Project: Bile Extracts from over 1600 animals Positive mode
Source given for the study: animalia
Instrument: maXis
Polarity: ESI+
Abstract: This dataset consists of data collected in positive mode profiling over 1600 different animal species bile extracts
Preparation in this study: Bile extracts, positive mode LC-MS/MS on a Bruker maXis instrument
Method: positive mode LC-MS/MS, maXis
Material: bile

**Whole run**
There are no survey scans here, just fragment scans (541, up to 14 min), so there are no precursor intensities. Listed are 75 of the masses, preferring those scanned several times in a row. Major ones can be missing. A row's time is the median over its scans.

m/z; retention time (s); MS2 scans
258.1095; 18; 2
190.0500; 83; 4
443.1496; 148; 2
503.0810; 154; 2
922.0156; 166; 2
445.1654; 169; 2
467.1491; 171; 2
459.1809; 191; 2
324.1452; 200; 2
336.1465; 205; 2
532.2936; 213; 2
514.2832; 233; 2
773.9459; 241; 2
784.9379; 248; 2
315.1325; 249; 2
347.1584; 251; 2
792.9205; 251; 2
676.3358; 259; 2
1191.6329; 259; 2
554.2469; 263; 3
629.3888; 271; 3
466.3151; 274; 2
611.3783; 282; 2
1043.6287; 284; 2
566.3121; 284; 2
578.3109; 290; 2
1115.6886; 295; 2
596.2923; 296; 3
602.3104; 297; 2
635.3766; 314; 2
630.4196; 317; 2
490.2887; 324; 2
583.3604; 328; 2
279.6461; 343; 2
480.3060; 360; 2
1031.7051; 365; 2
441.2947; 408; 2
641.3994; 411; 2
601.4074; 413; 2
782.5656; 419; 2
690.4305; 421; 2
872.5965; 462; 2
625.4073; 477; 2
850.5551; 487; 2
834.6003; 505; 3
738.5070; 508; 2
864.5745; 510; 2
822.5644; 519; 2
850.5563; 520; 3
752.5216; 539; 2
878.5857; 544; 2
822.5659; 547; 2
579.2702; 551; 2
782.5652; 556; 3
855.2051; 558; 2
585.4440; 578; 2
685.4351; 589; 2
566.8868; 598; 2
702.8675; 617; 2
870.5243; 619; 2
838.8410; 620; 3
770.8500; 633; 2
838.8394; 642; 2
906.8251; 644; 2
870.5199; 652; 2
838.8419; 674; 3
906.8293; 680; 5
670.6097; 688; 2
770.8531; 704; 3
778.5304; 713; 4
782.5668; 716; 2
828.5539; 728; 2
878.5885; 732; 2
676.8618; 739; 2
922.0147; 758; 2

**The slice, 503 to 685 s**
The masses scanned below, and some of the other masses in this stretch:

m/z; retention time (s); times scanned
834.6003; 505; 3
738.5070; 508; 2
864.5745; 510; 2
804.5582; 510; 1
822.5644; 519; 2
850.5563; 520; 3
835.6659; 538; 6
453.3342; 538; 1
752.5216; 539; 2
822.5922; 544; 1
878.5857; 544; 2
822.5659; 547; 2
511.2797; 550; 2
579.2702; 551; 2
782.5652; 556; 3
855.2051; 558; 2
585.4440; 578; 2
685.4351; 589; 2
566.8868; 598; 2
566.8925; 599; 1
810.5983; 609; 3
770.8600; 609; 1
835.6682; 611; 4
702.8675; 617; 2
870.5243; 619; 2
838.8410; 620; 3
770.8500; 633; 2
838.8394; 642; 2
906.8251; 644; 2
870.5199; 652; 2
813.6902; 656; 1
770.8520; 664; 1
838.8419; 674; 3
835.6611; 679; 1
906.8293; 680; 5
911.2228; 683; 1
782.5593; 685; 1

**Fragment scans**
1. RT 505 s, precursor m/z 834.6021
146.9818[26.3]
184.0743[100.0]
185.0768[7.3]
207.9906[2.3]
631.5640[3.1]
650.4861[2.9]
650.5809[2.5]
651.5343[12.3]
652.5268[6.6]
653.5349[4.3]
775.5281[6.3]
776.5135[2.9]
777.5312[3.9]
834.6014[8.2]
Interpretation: Ion C48H85NO8P+, likely [M+H]+ of C48H84NO8P; structure open. (p = 0.91). Likely class: Glycerophospholipids.
Peaks: 775.5281: C45H76O8P+ (C3H9N lost)

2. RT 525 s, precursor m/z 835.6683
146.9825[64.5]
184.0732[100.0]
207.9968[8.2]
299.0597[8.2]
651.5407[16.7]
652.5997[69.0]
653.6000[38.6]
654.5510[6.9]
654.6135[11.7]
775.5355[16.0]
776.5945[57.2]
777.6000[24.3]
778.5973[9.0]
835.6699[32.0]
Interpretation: Composition C47H93N2NaO6P+; not identified further. (p = 1.00). Likely class: Sphingolipids.
Peaks: 835.6699: precursor; 776.5945: C44H84NNaO6P+ (C3H9N lost); 207.9968: C3H8NNaO6P+

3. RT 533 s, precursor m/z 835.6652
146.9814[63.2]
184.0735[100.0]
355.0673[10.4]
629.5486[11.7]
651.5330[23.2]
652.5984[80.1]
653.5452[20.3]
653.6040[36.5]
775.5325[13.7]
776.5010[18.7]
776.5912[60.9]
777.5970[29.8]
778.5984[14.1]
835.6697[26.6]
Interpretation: Composition C47H93N2NaO6P+; not identified further. (p = 0.93). Likely class: Sphingolipids.
Peaks: 835.6697: precursor; 776.5912: C44H84NNaO6P+ (C3H9N lost)

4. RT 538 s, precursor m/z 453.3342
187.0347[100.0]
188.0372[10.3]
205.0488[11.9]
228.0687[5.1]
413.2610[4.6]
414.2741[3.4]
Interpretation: Ranked ion formulas (unconfirmed): C23H50O6P+ 0.11. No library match.

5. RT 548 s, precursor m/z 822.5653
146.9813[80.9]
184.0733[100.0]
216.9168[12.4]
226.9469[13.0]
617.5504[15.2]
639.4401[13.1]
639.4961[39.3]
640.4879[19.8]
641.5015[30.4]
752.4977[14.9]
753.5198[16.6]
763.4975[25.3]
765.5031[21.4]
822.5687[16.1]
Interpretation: Ion C46H81NO9P+, likely [M+H]+ of C46H80NO9P; structure open. (p = 0.76). Likely class: Glycerophospholipids.
Peaks: 822.5687: precursor; 765.5031: C43H74O9P+ (C3H7N lost); 752.4977: C45H71NO6P+; 617.5504: C40H73O4+

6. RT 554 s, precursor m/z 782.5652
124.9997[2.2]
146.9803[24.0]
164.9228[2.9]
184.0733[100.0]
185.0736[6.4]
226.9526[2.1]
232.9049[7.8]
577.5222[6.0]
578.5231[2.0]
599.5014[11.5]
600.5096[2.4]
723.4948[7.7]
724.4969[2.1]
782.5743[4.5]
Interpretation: Composition C42H82NNaO8P+; not identified further. (p = 0.97). Likely class: Glycerophospholipids.
Peaks: 782.5743: precursor; 723.4948: C39H73NaO8P+ (C3H9N lost); 577.5222: C37H69O4+; 146.9803: C2H5NaO4P+

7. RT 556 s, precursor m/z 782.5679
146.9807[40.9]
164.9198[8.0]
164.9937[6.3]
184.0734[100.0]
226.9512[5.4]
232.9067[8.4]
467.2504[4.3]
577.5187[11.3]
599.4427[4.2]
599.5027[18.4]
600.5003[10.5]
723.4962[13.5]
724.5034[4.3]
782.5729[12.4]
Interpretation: Composition C42H82NNaO8P+; not identified further. (p = 0.97). Likely class: Glycerophospholipids.
Peaks: 782.5729: precursor; 723.4962: C39H73NaO8P+ (C3H9N lost); 467.2504: C23H41NaO6P+; 146.9807: C2H5NaO4P+

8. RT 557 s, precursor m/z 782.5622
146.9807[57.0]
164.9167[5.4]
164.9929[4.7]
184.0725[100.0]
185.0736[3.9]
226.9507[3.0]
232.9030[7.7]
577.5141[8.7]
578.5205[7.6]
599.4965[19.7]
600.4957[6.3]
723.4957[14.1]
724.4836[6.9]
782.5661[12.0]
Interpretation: Composition C42H82NNaO8P+; not identified further. (p = 0.97). Likely class: Glycerophospholipids.
Peaks: 782.5661: precursor; 724.4836: C38H72NNaO8P+ (C4H10 lost); 723.4957: C39H73NaO8P+ (C3H9N lost); 600.4957: C36H67NNaO4+; 146.9807: C2H5NaO4P+

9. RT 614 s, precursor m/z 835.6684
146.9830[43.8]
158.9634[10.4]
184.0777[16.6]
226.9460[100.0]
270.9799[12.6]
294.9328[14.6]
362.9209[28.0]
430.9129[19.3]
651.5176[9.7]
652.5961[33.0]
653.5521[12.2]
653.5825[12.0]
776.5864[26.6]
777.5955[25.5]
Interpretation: Composition C47H93N2NaO6P+; not identified further.

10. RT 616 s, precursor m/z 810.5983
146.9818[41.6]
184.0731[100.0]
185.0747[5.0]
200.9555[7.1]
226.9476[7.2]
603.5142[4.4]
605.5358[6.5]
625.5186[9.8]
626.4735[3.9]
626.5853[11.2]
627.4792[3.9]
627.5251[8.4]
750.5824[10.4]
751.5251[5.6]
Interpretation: Ion C46H85NO8P+, likely [M+H]+ of C46H84NO8P; structure open. (p = 0.91). Likely class: Glycerophospholipids.
Peaks: 751.5251: C43H76O8P+ (C3H9N lost); 750.5824: C44H81NO6P+ (C2H4O2 lost); 626.5853: C42H76NO2+

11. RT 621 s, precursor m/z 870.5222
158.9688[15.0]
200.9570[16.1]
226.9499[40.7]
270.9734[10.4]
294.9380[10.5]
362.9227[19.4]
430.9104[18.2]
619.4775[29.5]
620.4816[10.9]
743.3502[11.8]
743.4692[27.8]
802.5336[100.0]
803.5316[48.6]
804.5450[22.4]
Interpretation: Best ion formula, uncertain: C47H78NNaO10P+. This ion alone may not settle the call.

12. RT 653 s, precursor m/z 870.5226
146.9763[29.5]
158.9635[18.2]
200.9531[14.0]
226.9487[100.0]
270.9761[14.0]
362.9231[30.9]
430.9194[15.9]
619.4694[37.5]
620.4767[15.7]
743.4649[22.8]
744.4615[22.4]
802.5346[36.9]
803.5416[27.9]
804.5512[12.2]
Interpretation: Best ion formula, uncertain: C47H78NNaO10P+. This ion alone may not settle the call. (p = 0.61)

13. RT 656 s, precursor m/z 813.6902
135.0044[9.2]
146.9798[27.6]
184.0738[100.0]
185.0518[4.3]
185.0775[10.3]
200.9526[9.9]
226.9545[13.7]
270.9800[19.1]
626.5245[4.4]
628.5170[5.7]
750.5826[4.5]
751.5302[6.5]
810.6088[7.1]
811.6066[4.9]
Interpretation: Likely the lipid SM 42:2;O2 (C47H93N2O6P, [M+H]+). This ion alone may not settle the call. (p = 0.71).
Peaks: 626.5245: C37H73NO4P+

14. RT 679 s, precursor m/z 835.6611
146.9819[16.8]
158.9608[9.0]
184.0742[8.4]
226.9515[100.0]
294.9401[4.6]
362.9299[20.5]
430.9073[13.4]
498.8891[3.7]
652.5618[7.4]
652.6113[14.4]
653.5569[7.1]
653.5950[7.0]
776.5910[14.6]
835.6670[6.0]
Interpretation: Composition C47H93N2NaO6P+; not identified further. Some main peaks are unassigned, so the spectrum may be mixed.

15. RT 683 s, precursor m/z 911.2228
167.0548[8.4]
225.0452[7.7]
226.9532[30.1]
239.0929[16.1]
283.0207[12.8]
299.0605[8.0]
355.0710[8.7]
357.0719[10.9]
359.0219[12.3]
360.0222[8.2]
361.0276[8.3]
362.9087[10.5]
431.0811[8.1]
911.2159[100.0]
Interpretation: Reads as siloxane background ion. This scan alone may not settle the call. (p = 0.93)

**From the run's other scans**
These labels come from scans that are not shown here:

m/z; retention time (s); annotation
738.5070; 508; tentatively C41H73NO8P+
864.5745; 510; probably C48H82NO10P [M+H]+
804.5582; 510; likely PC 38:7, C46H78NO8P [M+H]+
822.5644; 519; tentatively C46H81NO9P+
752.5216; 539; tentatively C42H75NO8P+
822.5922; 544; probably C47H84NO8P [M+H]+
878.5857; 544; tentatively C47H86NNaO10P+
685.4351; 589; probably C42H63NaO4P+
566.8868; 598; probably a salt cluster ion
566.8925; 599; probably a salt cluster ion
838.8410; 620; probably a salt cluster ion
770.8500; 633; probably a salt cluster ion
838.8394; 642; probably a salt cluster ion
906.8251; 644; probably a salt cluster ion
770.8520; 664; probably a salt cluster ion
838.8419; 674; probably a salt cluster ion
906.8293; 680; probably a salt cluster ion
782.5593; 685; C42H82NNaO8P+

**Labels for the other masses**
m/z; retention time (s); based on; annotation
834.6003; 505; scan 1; probably C48H84NO8P [M+H]+
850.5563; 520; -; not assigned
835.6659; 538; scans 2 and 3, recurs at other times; C47H93N2NaO6P+ (perhaps background, or a peak's tail)
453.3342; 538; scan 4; not assigned
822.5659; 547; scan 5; probably C46H80NO9P [M+H]+
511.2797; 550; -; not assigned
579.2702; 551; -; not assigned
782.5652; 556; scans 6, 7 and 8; C42H82NNaO8P+
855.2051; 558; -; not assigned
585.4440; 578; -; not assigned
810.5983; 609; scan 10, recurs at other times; probably C46H84NO8P [M+H]+ (perhaps background, or a peak's tail)
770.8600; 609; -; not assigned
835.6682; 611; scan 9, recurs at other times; probably C47H93N2NaO6P+ (perhaps background, or a peak's tail)
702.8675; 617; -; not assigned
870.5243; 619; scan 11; tentatively C47H78NNaO10P+
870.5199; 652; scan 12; tentatively C47H78NNaO10P+
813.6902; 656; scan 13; likely SM 42:2;O2, C47H93N2O6P [M+H]+
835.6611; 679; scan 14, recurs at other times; probably C47H93N2NaO6P+ (the spectrum may be mixed) (perhaps background, or a peak's tail)
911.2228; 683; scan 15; probably a siloxane background ion